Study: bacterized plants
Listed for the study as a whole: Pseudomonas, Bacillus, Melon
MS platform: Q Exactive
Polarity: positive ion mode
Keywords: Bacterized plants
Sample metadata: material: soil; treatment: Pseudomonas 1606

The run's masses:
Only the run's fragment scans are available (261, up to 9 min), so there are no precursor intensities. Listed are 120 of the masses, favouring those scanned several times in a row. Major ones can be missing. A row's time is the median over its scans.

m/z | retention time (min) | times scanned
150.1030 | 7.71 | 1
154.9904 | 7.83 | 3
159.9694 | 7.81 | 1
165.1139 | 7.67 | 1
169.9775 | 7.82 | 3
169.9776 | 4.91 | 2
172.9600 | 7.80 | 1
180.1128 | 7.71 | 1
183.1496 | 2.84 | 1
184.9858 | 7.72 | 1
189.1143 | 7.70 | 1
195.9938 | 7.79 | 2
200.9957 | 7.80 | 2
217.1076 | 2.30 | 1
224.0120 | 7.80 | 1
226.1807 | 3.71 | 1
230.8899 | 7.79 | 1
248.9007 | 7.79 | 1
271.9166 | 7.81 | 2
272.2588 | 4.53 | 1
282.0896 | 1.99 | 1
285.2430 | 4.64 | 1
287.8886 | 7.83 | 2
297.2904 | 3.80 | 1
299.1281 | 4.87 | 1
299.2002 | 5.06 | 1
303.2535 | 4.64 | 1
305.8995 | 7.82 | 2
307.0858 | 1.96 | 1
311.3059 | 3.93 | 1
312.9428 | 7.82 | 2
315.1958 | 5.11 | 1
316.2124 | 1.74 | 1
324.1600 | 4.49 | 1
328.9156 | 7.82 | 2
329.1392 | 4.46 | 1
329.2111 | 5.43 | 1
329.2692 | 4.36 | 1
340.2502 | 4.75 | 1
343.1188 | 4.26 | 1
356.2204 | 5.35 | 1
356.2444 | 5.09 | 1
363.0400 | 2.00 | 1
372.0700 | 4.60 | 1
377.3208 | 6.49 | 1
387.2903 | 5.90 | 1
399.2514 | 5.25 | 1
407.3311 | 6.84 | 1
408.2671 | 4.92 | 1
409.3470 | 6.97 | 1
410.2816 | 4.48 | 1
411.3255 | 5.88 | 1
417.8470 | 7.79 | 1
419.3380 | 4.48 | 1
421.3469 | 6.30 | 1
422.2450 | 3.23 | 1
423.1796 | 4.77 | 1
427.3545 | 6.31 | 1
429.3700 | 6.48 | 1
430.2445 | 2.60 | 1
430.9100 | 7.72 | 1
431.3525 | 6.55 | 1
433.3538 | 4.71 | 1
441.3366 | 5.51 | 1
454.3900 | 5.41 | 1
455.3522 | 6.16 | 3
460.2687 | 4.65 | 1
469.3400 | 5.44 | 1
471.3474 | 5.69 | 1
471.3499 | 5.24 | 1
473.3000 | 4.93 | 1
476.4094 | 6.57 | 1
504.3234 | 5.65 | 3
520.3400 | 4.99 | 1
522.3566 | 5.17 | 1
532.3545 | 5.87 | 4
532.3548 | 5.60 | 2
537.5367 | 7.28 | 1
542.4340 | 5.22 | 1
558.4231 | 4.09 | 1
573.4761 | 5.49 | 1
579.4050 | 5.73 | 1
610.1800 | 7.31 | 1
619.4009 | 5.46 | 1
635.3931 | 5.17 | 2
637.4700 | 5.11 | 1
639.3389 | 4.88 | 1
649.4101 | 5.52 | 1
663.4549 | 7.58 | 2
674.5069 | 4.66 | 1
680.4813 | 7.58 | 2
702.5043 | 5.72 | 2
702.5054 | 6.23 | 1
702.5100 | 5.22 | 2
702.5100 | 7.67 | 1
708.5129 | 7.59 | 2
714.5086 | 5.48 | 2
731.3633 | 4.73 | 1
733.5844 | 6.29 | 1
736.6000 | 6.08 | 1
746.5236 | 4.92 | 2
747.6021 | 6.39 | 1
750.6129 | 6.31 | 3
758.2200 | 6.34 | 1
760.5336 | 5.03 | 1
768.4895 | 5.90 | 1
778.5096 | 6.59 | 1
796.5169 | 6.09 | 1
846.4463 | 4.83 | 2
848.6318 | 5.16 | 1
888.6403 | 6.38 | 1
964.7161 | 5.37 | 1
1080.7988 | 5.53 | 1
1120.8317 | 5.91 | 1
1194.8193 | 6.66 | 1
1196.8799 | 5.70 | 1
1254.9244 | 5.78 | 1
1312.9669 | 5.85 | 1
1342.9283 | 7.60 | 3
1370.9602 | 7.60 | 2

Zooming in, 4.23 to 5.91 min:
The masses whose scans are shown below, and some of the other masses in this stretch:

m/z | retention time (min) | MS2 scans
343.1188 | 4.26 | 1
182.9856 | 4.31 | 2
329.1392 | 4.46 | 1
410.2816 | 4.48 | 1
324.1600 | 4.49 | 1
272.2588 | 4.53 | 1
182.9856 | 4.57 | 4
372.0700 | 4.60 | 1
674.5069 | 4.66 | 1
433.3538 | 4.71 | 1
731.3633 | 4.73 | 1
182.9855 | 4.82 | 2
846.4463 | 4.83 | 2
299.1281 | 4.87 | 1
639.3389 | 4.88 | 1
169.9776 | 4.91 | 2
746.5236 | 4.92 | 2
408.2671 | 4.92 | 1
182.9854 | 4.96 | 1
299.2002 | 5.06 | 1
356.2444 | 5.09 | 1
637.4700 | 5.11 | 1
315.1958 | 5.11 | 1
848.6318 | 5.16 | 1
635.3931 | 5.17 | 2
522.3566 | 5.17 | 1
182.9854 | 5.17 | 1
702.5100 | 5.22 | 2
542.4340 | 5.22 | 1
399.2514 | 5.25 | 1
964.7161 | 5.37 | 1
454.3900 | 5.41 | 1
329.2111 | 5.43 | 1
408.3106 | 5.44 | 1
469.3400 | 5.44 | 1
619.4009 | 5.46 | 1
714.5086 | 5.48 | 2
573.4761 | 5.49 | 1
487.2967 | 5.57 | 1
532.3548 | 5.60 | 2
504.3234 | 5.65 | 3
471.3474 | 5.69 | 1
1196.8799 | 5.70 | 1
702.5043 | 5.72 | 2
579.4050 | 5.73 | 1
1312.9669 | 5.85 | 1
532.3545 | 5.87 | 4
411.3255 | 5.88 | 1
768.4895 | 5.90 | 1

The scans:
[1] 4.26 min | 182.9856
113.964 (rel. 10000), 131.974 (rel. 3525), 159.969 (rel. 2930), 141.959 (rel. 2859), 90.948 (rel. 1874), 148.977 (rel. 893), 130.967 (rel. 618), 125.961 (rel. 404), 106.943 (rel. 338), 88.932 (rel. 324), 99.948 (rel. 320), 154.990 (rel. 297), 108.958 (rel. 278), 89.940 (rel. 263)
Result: Likely inorganic or metal-containing ion. Confidence 0.80.

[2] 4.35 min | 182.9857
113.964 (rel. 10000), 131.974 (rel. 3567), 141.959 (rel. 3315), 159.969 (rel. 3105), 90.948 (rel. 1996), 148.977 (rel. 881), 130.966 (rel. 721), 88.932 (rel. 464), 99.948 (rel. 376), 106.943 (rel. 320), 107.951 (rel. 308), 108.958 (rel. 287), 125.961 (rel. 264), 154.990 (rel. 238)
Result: Likely inorganic or metal-containing ion. Confidence 0.80.

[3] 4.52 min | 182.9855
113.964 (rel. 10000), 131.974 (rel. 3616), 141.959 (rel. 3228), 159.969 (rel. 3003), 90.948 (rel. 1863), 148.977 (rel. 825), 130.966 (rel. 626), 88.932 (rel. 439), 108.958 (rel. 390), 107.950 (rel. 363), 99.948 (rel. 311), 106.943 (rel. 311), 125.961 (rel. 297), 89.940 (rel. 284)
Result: Likely inorganic or metal-containing ion. Confidence 0.80.

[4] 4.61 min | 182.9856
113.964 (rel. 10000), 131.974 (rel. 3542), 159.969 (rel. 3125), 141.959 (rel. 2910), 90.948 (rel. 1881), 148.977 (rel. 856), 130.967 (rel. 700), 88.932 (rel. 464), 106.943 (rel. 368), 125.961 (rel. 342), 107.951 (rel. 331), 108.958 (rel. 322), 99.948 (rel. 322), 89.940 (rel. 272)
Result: Likely inorganic or metal-containing ion. Confidence 0.80.

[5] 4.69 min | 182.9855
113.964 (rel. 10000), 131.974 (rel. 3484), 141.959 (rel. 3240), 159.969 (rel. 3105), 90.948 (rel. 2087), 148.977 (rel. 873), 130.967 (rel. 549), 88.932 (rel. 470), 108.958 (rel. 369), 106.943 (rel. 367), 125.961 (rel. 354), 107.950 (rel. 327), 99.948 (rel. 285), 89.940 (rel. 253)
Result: Likely inorganic or metal-containing ion. Confidence 0.80.

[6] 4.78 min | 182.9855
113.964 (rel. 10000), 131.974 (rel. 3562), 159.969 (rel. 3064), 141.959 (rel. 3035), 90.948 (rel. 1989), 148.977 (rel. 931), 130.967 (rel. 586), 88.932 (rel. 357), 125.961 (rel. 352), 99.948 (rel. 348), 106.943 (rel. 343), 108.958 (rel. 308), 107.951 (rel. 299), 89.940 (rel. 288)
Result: Likely inorganic or metal-containing ion. Confidence 0.80.

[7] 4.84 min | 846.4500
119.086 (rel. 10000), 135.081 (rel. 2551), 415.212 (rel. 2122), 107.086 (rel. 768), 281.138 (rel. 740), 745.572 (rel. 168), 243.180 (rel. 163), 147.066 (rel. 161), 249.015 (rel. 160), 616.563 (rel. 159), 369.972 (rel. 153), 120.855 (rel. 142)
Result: Low-mass fragments fit 119.086 C9H11+, 107.086 C8H11+.

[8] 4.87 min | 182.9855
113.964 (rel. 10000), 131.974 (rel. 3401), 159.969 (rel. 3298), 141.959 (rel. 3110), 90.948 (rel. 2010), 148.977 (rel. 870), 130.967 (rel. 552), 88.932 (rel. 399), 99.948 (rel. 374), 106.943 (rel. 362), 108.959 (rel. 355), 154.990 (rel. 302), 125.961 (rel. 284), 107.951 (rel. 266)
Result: Likely inorganic or metal-containing ion. Confidence 0.80.

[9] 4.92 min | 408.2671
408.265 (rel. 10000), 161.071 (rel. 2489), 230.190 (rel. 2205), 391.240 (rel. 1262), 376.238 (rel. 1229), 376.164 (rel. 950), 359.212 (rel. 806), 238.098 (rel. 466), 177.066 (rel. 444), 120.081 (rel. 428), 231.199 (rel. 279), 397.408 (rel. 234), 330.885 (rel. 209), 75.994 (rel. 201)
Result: [M+H]+ of C25H33N3O2; best candidate, uncertain: Premarineosin A, COC1=CC(c2ccc[nH]2)=NC12OC(C)CC1CCCCCCCc3ccc([nH]3)C12. Confidence 0.68.
Peaks:
- 120.081 C8H10N+
- 161.071 C9H9N2O+
- 177.066 C9H9N2O2+
- 230.190 C16H24N+ (C9H10N2O2 lost)
- 231.199 C16H25N+•
- 238.098 C14H12N3O+ (C11H22O lost)
- 359.212 C24H27N2O+
- 376.238 C24H30N3O+ (CH4O lost)
- 391.240 C25H31N2O2+ (NH3 lost)
- 408.265 C25H34N3O2+ (precursor)
Possible structures for C25H33N3O2 [M+H]+ (probability):
- Premarineosin A, COC1=CC(c2ccc[nH]2)=NC12OC(C)CC1CCCCCCCc3ccc([nH]3)C12: 0.68
- none of these: 0.32

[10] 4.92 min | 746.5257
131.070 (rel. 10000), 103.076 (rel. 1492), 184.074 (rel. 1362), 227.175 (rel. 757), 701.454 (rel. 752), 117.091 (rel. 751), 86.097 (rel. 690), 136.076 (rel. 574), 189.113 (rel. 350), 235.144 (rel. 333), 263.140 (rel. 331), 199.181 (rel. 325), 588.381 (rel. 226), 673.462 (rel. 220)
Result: Ion formula probably C36H76NO14+. A better scan would help confirm this. Confidence 0.81.
Peaks:
- 103.076 C5H11O2+
- 117.091 C6H13O2+
- 131.070 C6H11O3+
Possible structures for C36H72O14 [M+NH4]+ (probability):
- CC(O)COC(C)COC(C)COC(C)COC(C)COC(C)COC(C)COC(C)COC(C)COC(C)COC(C)COC(C)C(=O)O (in silico): 0.07
- CC(O)COC(C)COC(C)COC(C)COC(C)COC(C)COC(C)COC(C)COC(C)COC(C)COC(C)COCCC(=O)O: 0.03
- none of these: 0.90

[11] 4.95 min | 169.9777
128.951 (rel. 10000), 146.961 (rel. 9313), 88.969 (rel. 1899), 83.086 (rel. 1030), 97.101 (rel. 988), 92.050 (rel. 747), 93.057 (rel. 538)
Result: Likely inorganic or metal-containing ion. Confidence 0.80.

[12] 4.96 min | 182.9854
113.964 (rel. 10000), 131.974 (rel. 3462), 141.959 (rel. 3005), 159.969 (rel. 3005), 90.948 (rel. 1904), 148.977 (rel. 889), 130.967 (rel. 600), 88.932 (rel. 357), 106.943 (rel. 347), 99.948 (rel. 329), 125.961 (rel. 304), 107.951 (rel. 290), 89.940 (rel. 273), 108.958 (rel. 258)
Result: Likely inorganic or metal-containing ion. Confidence 0.80.

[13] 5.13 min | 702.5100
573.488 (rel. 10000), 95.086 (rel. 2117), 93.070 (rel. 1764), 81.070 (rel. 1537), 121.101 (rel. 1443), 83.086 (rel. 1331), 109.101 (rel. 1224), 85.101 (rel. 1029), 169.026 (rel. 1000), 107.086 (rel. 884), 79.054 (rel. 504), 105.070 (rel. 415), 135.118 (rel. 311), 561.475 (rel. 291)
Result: [M+NH4]+ of C38H69O8P; a weak lead is CCC=CCC=CCC=CCCCCCCCC(=O)OC(COC(=O)CCCCCCCCCCCCCCC)COP(=O)(O)OC or something close to it. Confidence 0.61. Class: Glycerophospholipids.
Peaks:
- 79.054 C6H7+
- 81.070 C6H9+
- 83.086 C6H11+
- 85.101 C6H13+
- 93.070 C7H9+
- 95.086 C7H11+
- 105.070 C8H9+
- 107.086 C8H11+
- 109.101 C8H13+
- 121.101 C9H13+
- 169.026 C4H10O5P+
- 573.488 C37H65O4+

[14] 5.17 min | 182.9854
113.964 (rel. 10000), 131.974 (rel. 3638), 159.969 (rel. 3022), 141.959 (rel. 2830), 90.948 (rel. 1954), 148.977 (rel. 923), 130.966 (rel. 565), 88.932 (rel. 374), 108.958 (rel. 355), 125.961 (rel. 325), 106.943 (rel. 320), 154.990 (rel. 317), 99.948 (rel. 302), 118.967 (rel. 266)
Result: Likely inorganic or metal-containing ion. Confidence 0.80.

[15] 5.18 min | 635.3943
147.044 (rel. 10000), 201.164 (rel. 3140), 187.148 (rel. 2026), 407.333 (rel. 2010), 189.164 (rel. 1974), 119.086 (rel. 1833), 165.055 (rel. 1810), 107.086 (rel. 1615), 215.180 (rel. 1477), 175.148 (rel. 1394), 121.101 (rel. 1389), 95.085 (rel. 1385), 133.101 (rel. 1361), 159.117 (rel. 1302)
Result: C39H55O7+; most likely C39H54O7 as [M+H]+. No structure assigned. Confidence 0.98. Class: Prenol lipids.
Peaks:
- 95.085 C7H11+
- 107.086 C8H11+
- 119.086 C9H11+
- 121.101 C9H13+
- 133.101 C10H13+
- 147.044 C9H7O2+
- 159.117 C12H15+
- 165.055 C9H9O3+
- 175.148 C13H19+
- 187.148 C14H19+
- 189.164 C14H21+
- 201.164 C15H21+
- 215.180 C16H23+
- 407.333 C29H43O+
Possible structures for C39H54O7 [M+H]+ (probability):
- 3-O-trans-p-coumaroyltormentic acid, CC1CCC2(C(=O)O)CCC3(C)C(=CCC4C5(C)CC(O)C(OC(=O)C=Cc6ccc(O)cc6)C(C)(C)C5CCC43C)C2C1(C)O: 0.17
- 3-O-Coumaroylarjunolic acid, CC1(C)CCC2(C(=O)O)CCC3(C)C(=CCC4C5(C)CC(O)C(OC(=O)C=Cc6ccc(O)cc6)C(C)(CO)C5CCC43C)C2C1: 0.04
- CC1(C)CCC2(C(=O)O)CCC3(C)C(=CCC4C5(C)CC(O)C(O)C(C)(COC(=O)C=Cc6ccc(O)cc6)C5CCC43C)C2C1: 0.04
- 3-O-Coumaroylasiatic acid, CC1CCC2(C(=O)O)CCC3(C)C(=CCC4C5(C)CC(O)C(OC(=O)C=Cc6ccc(O)cc6)C(C)(CO)C5CCC43C)C2C1C: 0.03
- none of these: 0.72

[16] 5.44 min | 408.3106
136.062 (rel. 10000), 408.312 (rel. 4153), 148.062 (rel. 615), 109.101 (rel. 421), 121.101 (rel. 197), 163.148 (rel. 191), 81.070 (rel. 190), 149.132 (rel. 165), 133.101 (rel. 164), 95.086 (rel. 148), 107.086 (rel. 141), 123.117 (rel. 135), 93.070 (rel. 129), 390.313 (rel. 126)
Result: C25H38N5+; most likely C25H37N5 as [M+H]+. No structure assigned. Confidence 0.84.
Peaks:
- 109.101 C8H13+
- 136.062 C5H6N5+
- 148.062 C6H6N5+
- 408.312 C25H38N5+ (precursor)
Possible structures for C25H37N5 [M+H]+ (probability):
- C=C1CCC2C(C)(C)CCCC2(C)C1CCC(C)=CCn1cnc2ncnc(N)c21 (in silico): 0.07
- CC(C)=CCCC(C)=CCCC(C)=CCCC(C)=CCn1cnc2ncnc(N)c21: 0.05
- CC(=CCn1cnc2ncnc(N)c21)CCC1(C)C(C)CCC2(C)C(C)=CCCC21 (in silico): 0.04
- CC(=CCn1cnc2ncnc(N)c21)CCC1(C)C2=CCCC(C)(C)C2CCC1C (in silico): 0.03
- none of these: 0.81

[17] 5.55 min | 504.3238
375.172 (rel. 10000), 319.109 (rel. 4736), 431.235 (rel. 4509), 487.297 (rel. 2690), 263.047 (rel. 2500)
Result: [M+NH4]+ of C29H43O4P; best candidate, uncertain: CC(C)(C)c1cc2c(c(C(C)(C)C)c1)OP(=O)(O)Oc1c(cc(C(C)(C)C)cc1C(C)(C)C)C2. Confidence 0.63.
Peaks:
- 263.047 C13H12O4P+
- 319.109 C17H20O4P+ (C12H27N lost)
- 375.172 C21H28O4P+ (C8H19N lost)
- 431.235 C25H36O4P+ (C4H11N lost)
- 487.297 C29H44O4P+ (NH3 lost)
Possible structures for C29H43O4P [M+NH4]+ (probability):
- CC(C)(C)c1cc2c(c(C(C)(C)C)c1)OP(=O)(O)Oc1c(cc(C(C)(C)C)cc1C(C)(C)C)C2: 0.63
- none of these: 0.37

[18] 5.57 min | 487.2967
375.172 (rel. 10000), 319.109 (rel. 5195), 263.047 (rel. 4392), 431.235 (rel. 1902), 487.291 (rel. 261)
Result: Elutes with scan 17, and the two masses fit one molecule, C29H43O4P, as [M+NH4]+ there and [M+H]+ here. [M+H]+ of C29H43O4P; best candidate, uncertain: CC(C)(C)c1cc2c(c(C(C)(C)C)c1)OP(=O)(O)Oc1c(cc(C(C)(C)C)cc1C(C)(C)C)C2. Confidence 0.54. Class: Organic phosphoric acids and derivatives.
Peaks:
- 263.047 C13H12O4P+
- 319.109 C17H20O4P+ (C12H24 lost)
- 375.172 C21H28O4P+ (C8H16 lost)
- 431.235 C25H36O4P+ (C4H8 lost)
Possible structures for C29H43O4P [M+H]+ (probability):
- CC(C)(C)c1cc2c(c(C(C)(C)C)c1)OP(=O)(O)Oc1c(cc(C(C)(C)C)cc1C(C)(C)C)C2: 0.54
- CC(C)(C)c1ccc2c(C(C)(C)C)c1Cc1c(C(C)(C)C)ccc(c1C(C)(C)C)OP(=O)(O)O2: 0.04
- COP1(=O)Oc2c(cc(C(C)(C)C)cc2C(C)(C)C)-c2cc(C(C)(C)C)cc(C(C)(C)C)c2O1: 0.04
- CC(C)(C)c1cc2c(c(C(C)(C)C)c1)Cc1c(cc(C(C)(C)C)cc1C(C)(C)C)OP(=O)(O)O2: 0.04
- none of these: 0.34

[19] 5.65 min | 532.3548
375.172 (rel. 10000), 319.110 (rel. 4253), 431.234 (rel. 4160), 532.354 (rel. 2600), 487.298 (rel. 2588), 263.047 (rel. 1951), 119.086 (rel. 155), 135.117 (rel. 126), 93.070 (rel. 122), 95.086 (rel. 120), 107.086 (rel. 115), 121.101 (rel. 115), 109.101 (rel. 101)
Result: Formula candidates: C33H46N3O3+, score 0.24.

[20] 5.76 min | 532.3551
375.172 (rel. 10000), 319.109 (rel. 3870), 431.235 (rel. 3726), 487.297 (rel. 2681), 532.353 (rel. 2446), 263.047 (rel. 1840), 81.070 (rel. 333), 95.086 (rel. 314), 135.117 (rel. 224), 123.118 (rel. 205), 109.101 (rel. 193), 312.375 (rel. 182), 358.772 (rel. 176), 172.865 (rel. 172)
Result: Neutral losses: C2H7N to 487.297. Formula candidates: C33H46N3O3+, score 0.21.

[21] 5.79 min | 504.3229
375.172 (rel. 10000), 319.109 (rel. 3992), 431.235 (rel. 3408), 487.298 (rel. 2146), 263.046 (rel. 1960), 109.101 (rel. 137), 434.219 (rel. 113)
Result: [M+NH4]+ of C29H43O4P; best candidate, uncertain: CC(C)(C)c1cc2c(c(C(C)(C)C)c1)OP(=O)(O)Oc1c(cc(C(C)(C)C)cc1C(C)(C)C)C2. Confidence 0.63.
Peaks:
- 263.046 C13H12O4P+
- 319.109 C17H20O4P+ (C12H27N lost)
- 375.172 C21H28O4P+ (C8H19N lost)
- 431.235 C25H36O4P+ (C4H11N lost)
- 487.298 C29H44O4P+ (NH3 lost)
Possible structures for C29H43O4P [M+NH4]+ (probability):
- CC(C)(C)c1cc2c(c(C(C)(C)C)c1)OP(=O)(O)Oc1c(cc(C(C)(C)C)cc1C(C)(C)C)C2: 0.63
- none of these: 0.37

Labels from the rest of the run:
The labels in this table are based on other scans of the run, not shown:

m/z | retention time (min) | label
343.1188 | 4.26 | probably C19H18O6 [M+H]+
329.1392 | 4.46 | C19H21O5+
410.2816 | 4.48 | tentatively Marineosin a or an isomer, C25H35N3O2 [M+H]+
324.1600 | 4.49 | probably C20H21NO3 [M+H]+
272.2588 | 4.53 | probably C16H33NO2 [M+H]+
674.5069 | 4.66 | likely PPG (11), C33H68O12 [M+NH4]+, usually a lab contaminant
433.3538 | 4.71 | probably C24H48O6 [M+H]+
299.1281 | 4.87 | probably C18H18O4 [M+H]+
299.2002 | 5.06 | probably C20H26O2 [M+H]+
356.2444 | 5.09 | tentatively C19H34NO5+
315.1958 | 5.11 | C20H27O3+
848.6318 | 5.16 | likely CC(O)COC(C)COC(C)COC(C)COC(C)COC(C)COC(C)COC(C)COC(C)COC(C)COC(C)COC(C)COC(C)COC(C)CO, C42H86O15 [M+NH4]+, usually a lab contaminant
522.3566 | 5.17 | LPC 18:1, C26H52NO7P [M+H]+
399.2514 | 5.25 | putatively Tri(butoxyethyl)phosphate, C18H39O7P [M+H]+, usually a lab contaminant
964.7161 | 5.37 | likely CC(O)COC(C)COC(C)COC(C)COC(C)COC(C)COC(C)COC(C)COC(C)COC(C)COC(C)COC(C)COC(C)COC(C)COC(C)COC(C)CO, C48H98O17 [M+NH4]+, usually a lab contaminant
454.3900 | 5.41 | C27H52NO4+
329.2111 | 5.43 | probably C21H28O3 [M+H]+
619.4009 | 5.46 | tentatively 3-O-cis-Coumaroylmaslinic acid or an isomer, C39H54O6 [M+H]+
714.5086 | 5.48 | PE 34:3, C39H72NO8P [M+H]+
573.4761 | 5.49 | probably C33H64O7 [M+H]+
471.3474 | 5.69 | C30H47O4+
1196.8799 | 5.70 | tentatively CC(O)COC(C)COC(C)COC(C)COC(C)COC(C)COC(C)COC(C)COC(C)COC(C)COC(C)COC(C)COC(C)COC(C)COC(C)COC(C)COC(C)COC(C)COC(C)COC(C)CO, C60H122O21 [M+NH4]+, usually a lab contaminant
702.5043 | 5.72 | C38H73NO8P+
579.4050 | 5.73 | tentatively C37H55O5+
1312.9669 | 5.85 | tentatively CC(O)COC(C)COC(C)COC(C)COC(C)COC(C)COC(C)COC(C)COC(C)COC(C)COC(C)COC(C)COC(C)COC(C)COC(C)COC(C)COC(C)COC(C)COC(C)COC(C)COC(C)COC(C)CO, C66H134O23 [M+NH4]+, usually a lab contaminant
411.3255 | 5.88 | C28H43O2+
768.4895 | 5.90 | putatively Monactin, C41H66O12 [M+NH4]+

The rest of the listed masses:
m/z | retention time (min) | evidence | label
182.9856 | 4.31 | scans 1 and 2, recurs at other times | probably an inorganic or metal-containing ion (perhaps background, or a peak's tail)
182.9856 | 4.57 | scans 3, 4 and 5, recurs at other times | probably an inorganic or metal-containing ion (perhaps background, or a peak's tail)
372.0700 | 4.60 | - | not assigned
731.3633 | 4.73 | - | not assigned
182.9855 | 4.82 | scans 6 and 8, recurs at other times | probably an inorganic or metal-containing ion (perhaps background, or a peak's tail)
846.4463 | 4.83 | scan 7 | not assigned
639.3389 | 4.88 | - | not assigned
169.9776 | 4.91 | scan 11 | probably an inorganic or metal-containing ion
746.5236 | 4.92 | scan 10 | tentatively C36H76NO14+
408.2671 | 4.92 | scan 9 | tentatively Premarineosin A, C25H33N3O2 [M+H]+
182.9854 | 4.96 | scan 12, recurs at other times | probably an inorganic or metal-containing ion (perhaps background, or a peak's tail)
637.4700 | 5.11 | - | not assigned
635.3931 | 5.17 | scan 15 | probably C39H54O7 [M+H]+
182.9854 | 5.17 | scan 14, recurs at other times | probably an inorganic or metal-containing ion (perhaps background, or a peak's tail)
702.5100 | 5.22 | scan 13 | tentatively CCC=CCC=CCC=CCCCCCCCC(=O)OC(COC(=O)CCCCCCCCCCCCCCC)COP(=O)(O)OC or an isomer, C38H69O8P [M+NH4]+
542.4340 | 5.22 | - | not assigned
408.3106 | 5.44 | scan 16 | probably C25H37N5 [M+H]+
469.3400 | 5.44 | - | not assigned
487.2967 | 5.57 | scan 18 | tentatively CC(C)(C)c1cc2c(c(C(C)(C)C)c1)OP(=O)(O)Oc1c(cc(C(C)(C)C)cc1C(C)(C)C)C2, C29H43O4P [M+H]+, usually a lab contaminant
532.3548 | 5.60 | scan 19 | not assigned
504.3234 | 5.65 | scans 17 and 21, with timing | probably [M+NH4]+ of the molecule that gives 487.2967 (C29H43O4P), usually a lab contaminant
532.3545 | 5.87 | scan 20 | not assigned

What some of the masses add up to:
- At 5.57 min, 2 masses probably come from one molecule, tentatively CC(C)(C)c1cc2c(c(C(C)(C)C)c1)OP(=O)(O)Oc1c(cc(C(C)(C)C)cc1C(C)(C)C)C2 (C29H43O4P), usually a lab contaminant: 487.2967 [M+H]+ and 504.3234 [M+NH4]+.